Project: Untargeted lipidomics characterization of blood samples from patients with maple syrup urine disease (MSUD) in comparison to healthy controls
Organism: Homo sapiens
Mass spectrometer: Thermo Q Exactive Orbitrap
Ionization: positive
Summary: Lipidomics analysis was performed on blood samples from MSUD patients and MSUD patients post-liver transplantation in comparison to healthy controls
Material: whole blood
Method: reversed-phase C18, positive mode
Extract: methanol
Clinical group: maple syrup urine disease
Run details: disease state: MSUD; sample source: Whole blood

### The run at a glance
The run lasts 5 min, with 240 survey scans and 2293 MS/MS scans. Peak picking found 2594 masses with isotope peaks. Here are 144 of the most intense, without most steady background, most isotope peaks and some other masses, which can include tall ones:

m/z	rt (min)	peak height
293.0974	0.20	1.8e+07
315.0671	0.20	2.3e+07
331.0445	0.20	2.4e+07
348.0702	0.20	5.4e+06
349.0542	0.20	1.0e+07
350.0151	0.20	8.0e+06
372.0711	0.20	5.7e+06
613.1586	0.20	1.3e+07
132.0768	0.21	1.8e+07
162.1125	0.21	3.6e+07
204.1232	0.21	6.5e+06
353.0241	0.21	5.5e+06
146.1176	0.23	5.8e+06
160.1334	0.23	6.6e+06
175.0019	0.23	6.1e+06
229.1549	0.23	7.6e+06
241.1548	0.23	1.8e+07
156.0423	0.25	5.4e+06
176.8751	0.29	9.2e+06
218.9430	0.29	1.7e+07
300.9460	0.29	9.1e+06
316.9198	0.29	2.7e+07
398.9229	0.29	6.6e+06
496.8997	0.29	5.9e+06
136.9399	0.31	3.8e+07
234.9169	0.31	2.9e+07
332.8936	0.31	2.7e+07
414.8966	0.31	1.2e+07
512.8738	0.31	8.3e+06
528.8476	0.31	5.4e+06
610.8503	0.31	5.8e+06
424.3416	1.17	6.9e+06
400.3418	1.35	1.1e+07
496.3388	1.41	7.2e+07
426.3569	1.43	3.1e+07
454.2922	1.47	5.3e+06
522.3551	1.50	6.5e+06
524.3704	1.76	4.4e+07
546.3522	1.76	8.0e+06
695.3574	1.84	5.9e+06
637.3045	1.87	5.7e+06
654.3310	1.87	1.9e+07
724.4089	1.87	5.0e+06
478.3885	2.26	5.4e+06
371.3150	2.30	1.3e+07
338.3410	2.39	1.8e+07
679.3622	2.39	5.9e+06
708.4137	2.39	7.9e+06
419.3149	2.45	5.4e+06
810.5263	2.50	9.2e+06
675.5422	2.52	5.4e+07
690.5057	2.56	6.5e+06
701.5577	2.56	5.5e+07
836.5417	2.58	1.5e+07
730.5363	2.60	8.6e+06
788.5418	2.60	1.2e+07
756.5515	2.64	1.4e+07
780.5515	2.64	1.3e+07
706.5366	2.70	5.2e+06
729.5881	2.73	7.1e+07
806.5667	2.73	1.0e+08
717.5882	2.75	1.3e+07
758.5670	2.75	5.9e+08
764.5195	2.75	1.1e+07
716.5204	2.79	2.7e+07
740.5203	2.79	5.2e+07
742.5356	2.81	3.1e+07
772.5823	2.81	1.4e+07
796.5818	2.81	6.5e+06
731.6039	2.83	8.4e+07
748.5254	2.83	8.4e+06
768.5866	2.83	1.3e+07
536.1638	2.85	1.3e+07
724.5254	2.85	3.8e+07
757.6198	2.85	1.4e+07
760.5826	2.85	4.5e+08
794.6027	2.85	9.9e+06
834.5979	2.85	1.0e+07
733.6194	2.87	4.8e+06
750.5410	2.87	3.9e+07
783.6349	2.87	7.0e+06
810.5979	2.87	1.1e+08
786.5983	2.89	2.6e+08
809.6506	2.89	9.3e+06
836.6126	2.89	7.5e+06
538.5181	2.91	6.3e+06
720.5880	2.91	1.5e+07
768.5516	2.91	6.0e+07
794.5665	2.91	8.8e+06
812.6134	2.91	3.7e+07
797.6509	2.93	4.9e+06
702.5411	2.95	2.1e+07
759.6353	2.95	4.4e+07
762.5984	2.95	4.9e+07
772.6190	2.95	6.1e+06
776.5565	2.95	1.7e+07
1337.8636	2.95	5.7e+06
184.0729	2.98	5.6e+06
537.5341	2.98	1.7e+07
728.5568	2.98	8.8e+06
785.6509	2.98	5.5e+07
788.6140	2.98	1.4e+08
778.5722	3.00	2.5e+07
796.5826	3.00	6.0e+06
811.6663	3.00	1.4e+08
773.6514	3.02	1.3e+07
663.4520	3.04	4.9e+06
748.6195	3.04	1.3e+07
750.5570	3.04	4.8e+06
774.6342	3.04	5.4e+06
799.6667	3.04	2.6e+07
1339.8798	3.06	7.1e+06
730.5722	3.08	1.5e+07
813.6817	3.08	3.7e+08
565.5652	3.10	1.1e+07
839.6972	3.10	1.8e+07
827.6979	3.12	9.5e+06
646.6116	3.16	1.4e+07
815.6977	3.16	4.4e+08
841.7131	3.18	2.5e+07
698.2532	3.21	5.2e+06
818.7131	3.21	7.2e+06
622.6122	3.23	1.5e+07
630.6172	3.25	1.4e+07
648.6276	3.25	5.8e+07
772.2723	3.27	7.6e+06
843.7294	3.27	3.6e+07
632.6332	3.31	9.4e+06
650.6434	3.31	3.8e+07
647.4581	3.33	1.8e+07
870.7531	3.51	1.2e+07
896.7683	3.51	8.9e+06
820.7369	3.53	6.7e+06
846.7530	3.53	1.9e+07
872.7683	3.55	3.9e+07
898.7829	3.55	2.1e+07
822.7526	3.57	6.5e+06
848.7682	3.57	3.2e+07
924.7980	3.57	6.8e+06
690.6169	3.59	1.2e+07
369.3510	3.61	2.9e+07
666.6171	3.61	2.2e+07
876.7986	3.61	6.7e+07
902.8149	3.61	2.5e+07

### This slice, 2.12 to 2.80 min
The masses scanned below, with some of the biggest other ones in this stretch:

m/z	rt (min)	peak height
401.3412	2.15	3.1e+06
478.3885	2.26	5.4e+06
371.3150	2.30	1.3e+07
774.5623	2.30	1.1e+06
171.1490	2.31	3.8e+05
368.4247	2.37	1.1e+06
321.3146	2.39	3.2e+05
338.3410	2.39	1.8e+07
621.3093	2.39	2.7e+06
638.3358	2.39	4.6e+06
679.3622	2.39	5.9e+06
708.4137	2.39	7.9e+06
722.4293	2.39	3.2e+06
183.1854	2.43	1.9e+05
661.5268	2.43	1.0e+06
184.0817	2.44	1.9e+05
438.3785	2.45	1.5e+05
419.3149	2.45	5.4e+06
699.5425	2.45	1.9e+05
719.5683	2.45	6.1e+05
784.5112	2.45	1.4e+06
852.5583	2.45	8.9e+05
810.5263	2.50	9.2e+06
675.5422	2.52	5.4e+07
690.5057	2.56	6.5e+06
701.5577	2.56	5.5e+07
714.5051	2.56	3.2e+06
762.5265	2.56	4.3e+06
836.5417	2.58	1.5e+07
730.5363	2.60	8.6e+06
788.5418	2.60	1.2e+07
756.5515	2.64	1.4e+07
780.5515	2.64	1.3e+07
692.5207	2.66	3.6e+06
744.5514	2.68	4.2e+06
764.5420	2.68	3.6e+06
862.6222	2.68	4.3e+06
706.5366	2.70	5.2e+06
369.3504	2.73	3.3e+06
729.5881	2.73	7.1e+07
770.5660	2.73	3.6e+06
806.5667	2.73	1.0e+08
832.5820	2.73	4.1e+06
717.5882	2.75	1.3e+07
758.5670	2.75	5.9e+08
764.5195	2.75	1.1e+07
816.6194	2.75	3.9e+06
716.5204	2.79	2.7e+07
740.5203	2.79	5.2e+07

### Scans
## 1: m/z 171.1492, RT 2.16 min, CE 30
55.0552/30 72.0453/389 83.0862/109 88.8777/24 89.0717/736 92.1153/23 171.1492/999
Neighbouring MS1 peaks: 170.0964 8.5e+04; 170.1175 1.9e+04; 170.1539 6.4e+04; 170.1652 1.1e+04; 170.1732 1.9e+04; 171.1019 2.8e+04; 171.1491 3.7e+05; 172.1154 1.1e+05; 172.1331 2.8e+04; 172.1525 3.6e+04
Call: C9H19N2O+; most likely C9H18N2O as [M+H]+. No structure assigned. Estimated probability 0.90.
Possible structures for C9H18N2O [M+H]+ (probability): 28% 3-Cyclohexyl-1,1-dimethylurea, CN(C)C(=O)NC1CCCCC1 | 72% something else
Peak formulas, by exact mass: 171.1492 C9H19N2O+ (precursor) | 89.0717 C3H9N2O+ (loss of C6H10) | 83.0862 C6H11+ (loss of C3H8N2O) | 72.0453 C3H6NO+ (loss of C6H13N) | 55.0552 C4H7+

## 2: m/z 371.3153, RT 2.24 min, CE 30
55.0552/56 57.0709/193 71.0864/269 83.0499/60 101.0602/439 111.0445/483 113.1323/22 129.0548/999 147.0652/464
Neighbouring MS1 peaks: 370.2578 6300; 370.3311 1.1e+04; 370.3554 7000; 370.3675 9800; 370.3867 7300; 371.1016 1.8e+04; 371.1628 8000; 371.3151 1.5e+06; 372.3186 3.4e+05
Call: C22H42O4, seen as [M+H]+. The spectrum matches Di(2-ethylhexyl) adipate, CCCCC(CC)COC(=O)CCCCC(=O)OCC(CC)CCCC (MSI level 2). Class: Lipids and lipid-like molecules > Fatty Acyls.
Peak formulas, by exact mass: 147.0652 C6H11O4+ | 129.0548 C6H9O3+ | 111.0445 C6H7O2+ | 101.0602 C5H9O2+ | 83.0499 C5H7O+ | 71.0864 C5H11+ | 57.0709 C4H9+ | 55.0552 C4H7+

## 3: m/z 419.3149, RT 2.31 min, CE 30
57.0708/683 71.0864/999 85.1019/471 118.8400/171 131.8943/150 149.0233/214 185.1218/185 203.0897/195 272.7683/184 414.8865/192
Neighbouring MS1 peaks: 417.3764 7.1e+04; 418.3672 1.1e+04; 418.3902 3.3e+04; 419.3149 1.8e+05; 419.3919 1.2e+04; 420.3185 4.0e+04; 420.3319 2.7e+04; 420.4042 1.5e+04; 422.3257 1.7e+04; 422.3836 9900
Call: C26H43O4+; most likely C26H42O4 as [M+H]+. No structure assigned. Estimated probability 0.94. Likely class: Benzene and substituted derivatives.
Peak formulas, by exact mass: 149.0233 C8H5O3+ | 85.1019 C6H13+ | 71.0864 C5H11+ | 57.0708 C4H9+

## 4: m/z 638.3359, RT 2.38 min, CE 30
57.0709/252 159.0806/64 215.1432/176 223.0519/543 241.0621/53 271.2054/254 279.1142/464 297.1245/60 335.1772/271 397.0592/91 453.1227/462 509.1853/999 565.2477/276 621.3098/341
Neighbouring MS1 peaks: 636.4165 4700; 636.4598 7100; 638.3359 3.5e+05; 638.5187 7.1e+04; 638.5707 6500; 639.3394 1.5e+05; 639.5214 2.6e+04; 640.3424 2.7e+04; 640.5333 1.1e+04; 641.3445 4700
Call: Tentatively CC(C)(C)c1ccc(OP2OCC3(CO2)COP(=O)(Oc2ccc(C(C)(C)C)cc2C(C)(C)C)OC3)c(C(C)(C)C)c1 (C33H50O7P2, [M+NH4]+). Estimated probability 0.54.
Possible structures for C33H50O7P2 [M+NH4]+ (probability): 54% CC(C)(C)c1ccc(OP2OCC3(CO2)COP(=O)(Oc2ccc(C(C)(C)C)cc2C(C)(C)C)OC3)c(C(C)(C)C)c1 | 46% something else
Peak formulas, by exact mass: 565.2477 C29H43O7P2+ (loss of C4H11N) | 509.1853 C25H35O7P2+ | 453.1227 C21H27O7P2+ | 279.1142 C8H25O6P2+ | 223.0519 C11H12O3P+ | 215.1432 C15H19O+ | 159.0806 C11H11O+ | 57.0709 C4H9+

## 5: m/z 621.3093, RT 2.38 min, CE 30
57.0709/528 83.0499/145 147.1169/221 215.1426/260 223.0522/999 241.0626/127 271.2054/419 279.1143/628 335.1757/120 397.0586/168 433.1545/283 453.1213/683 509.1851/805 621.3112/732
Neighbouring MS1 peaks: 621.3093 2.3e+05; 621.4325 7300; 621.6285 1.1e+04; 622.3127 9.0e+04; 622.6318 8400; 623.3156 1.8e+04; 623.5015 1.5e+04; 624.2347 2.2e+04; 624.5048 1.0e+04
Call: Elutes with scan 4, and the two masses fit one molecule, C33H50O7P2, as [M+NH4]+ there and [M+H]+ here. So this ion is probably C33H51O7P2+.
Peak formulas, by exact mass: 621.3112 C33H51O7P2+ (precursor) | 509.1851 C25H35O7P2+ | 433.1545 C19H31O7P2+ | 335.1757 C12H33O6P2+ | 241.0626 C11H14O4P+ | 223.0522 C11H12O3P+ | 147.1169 C11H15+ | 83.0499 C5H7O+ | 57.0709 C4H9+

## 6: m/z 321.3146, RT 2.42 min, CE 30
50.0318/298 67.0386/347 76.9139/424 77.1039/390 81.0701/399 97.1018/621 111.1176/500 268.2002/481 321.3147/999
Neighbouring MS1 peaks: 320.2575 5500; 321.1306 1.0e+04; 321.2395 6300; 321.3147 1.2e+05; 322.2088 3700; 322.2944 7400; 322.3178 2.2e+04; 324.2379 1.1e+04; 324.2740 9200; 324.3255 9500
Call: Ion formula probably C22H41O+. May be an in-source fragment.

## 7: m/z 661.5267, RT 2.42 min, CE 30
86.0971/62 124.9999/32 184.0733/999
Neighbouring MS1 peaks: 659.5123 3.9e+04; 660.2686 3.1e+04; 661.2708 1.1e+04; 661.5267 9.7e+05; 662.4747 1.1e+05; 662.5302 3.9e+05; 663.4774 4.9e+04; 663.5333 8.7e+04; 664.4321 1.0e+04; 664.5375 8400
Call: [M+H]+ of SM 31:1;O2, C36H73N2O6P (rule-based lipid annotation).
Peak formulas, by exact mass: 184.0733 C5H15NO4P+ | 86.0971 C5H12N+

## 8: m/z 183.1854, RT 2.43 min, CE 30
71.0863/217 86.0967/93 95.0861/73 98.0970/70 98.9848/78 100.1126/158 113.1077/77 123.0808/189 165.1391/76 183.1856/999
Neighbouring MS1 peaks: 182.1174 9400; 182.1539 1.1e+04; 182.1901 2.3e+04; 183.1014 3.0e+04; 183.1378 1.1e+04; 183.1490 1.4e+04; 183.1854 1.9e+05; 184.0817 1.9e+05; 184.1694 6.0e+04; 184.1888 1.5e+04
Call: Composition C11H23N2+; not identified further. Estimated probability 0.95.
Possible structures for C11H22N2 [M+H]+ (probability): 10% N,N'-dipentylmethanediimine, CCCCCN=C=NCCCCC | 90% something else
Peak formulas, by exact mass: 183.1856 C11H23N2+ (precursor) | 113.1077 C6H13N2+ (loss of C5H10) | 100.1126 C6H14N+ (loss of C5H9N) | 98.0970 C6H12N+ (loss of C5H11N) | 95.0861 C7H11+ (loss of C4H12N2) | 86.0967 C5H12N+ (loss of C6H11N) | 71.0863 C5H11+

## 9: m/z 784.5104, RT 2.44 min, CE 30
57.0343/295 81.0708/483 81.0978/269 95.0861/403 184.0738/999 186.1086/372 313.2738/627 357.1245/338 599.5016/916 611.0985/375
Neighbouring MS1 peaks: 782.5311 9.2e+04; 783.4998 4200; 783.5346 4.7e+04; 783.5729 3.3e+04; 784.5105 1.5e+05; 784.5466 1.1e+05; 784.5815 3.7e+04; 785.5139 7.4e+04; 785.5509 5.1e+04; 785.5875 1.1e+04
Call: PS 36:4, C42H74NO10P, [M+H]+; phosphatidylserine by its class-specific fragments.
Peak formulas, by exact mass: 313.2738 C19H37O3+ | 95.0861 C7H11+ | 81.0708 C6H9+ | 57.0343 C3H5O+

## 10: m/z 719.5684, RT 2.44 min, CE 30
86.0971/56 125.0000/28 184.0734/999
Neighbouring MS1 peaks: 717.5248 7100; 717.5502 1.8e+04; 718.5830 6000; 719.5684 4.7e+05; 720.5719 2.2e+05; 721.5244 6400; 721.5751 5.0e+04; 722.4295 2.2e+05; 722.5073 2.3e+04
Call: C39H80N2O7P+; most likely C39H79N2O7P as [M+H]+. No structure assigned. Estimated probability 0.91.
Peak formulas, by exact mass: 184.0734 C5H15NO4P+ | 86.0971 C5H12N+

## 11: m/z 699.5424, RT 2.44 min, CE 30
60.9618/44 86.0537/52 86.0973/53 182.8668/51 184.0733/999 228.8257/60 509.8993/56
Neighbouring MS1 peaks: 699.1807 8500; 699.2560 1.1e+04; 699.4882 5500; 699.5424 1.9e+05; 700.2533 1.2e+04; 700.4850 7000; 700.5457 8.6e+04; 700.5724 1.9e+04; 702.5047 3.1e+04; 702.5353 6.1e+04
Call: [M+H]+ of SM 34:3;O2, C39H75N2O6P (rule-based lipid annotation).
Peak formulas, by exact mass: 184.0733 C5H15NO4P+ | 86.0973 C5H12N+

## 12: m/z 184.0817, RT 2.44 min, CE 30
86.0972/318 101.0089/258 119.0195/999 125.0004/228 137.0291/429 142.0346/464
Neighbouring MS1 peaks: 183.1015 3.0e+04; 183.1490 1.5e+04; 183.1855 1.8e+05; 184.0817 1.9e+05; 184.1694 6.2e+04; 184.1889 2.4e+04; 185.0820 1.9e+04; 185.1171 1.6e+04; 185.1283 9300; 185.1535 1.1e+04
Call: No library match. No formula scored well. Mass differences fit C3H6 to 142.0346.

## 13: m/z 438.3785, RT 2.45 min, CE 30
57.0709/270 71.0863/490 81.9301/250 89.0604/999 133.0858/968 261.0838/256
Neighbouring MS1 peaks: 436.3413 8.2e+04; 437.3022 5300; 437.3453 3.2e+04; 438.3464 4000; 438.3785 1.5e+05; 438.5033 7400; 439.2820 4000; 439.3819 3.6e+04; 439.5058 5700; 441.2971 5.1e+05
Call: C23H52NO6+; most likely C23H48O6 as [M+NH4]+. No structure assigned. Estimated probability 0.94. Likely class: Organooxygen compounds.
Possible structures for C23H48O6 [M+NH4]+ (probability): 28% 2-[2-[2-[2-(2-tridecoxyethoxy)ethoxy]ethoxy]ethoxy]ethanol, CCCCCCCCCCCCCOCCOCCOCCOCCOCCO | 72% something else
Peak formulas, by exact mass: 71.0863 C5H11+ | 57.0709 C4H9+

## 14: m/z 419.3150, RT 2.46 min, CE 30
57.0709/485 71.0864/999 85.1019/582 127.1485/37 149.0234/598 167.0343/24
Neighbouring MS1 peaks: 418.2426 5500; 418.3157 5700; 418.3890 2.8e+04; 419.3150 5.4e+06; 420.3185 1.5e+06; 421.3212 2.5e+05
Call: Level 4: C26H42O4 | [M+H]+.
Peak formulas, by exact mass: 149.0234 C8H5O3+ | 85.1019 C6H13+ | 71.0864 C5H11+ | 57.0709 C4H9+

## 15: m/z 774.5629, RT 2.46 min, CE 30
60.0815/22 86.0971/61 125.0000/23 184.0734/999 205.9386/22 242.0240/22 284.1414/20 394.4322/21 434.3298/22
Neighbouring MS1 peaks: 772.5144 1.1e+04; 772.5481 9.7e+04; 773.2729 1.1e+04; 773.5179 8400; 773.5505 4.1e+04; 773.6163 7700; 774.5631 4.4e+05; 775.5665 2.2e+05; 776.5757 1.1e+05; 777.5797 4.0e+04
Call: Composition C42H81NO9P+; not identified further. Estimated probability 0.95. Likely class: Glycerophospholipids.
Peak formulas, by exact mass: 184.0734 C5H15NO4P+ | 86.0971 C5H12N+

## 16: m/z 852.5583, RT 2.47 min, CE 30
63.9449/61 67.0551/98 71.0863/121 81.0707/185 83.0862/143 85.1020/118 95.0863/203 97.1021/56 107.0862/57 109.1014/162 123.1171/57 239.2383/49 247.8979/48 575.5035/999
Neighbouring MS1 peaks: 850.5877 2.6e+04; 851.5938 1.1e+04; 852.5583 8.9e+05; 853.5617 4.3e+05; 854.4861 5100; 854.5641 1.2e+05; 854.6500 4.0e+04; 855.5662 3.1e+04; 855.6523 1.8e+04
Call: Level 3: PI 34:2 | C43H79O13P | [M+NH4]+.
Peak formulas, by exact mass: 575.5035 C37H67O4+ | 239.2383 C16H31O+ | 123.1171 C9H15+ | 109.1014 C8H13+ | 107.0862 C8H11+ | 97.1021 C7H13+ | 95.0863 C7H11+ | 85.1020 C6H13+ | 83.0862 C6H11+ | 81.0707 C6H9+ | 71.0863 C5H11+ | 67.0551 C5H7+

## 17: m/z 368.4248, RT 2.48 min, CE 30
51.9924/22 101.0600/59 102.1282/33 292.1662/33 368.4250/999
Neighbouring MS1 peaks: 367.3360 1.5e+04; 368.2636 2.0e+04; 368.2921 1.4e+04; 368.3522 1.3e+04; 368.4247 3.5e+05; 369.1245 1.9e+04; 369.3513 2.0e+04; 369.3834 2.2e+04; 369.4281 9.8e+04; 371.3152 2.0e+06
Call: Ion formula probably C25H54N+.

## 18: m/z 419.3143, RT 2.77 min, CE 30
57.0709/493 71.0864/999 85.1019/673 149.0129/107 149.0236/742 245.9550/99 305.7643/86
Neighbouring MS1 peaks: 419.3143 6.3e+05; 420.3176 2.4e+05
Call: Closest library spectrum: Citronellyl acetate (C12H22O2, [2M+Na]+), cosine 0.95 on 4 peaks; too weak to name it. Candidate ion formulas, none certain: C26H43O4+, score 0.89. Under C26H43O4+: assigned ions: 149.0236 C8H5O3+, 85.1019 C6H13+, 71.0864 C5H11+, 57.0709 C4H9+.

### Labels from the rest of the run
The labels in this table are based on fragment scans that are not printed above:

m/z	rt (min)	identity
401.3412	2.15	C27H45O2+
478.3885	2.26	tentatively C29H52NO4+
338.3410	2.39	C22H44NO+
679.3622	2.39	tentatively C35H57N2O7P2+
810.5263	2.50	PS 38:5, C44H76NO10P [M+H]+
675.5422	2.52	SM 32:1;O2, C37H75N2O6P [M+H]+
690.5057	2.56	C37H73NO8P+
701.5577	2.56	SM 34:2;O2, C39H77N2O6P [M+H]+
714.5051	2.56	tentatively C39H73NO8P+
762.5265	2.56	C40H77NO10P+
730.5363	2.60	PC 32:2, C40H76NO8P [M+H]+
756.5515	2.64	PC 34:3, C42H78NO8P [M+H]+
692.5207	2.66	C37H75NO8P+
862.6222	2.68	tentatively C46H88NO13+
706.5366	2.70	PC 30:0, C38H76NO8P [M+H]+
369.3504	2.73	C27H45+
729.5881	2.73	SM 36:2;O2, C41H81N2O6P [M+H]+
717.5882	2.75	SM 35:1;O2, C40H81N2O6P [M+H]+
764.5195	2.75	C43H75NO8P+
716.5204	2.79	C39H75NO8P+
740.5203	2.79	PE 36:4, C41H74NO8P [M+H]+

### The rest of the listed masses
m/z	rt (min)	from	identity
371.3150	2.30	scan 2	putatively Di(2-ethylhexyl) adipate, C22H42O4 [M+H]+, usually a lab contaminant
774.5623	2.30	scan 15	C42H81NO9P+
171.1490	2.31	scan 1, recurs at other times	probably C9H18N2O [M+H]+ (perhaps background, or a peak's tail)
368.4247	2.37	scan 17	tentatively C25H54N+
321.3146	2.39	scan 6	tentatively C22H41O+
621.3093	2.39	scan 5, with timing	probably [M+H]+ of the molecule that gives 638.3358 (C33H50O7P2), usually a lab contaminant
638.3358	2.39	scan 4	tentatively CC(C)(C)c1ccc(OP2OCC3(CO2)COP(=O)(Oc2ccc(C(C)(C)C)cc2C(C)(C)C)OC3)c(C(C)(C)C)c1, C33H50O7P2 [M+NH4]+, usually a lab contaminant
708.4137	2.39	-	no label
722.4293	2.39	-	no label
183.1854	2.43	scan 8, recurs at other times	C11H23N2+ (perhaps background, or a peak's tail)
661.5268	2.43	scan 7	SM 31:1;O2, C36H73N2O6P [M+H]+
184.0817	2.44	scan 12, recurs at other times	no label (perhaps background, or a peak's tail)
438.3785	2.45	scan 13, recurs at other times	probably C23H48O6 [M+NH4]+ (perhaps background, or a peak's tail)
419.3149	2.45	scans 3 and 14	probably C26H42O4 [M+H]+
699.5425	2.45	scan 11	SM 34:3;O2, C39H75N2O6P [M+H]+
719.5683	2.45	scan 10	probably C39H79N2O7P [M+H]+
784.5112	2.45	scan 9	PS 36:4, C42H74NO10P [M+H]+
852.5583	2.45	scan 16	PI 34:2, C43H79O13P [M+NH4]+
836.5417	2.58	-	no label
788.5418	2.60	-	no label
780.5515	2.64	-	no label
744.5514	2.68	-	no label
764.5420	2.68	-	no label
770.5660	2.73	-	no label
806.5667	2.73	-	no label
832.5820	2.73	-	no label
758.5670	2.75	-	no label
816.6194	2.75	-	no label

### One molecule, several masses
- At 2.39 min, 2 masses probably come from one molecule, tentatively CC(C)(C)c1ccc(OP2OCC3(CO2)COP(=O)(Oc2ccc(C(C)(C)C)cc2C(C)(C)C)OC3)c(C(C)(C)C)c1 (C33H50O7P2), usually a lab contaminant: 638.3358 [M+NH4]+ and 621.3093 [M+H]+.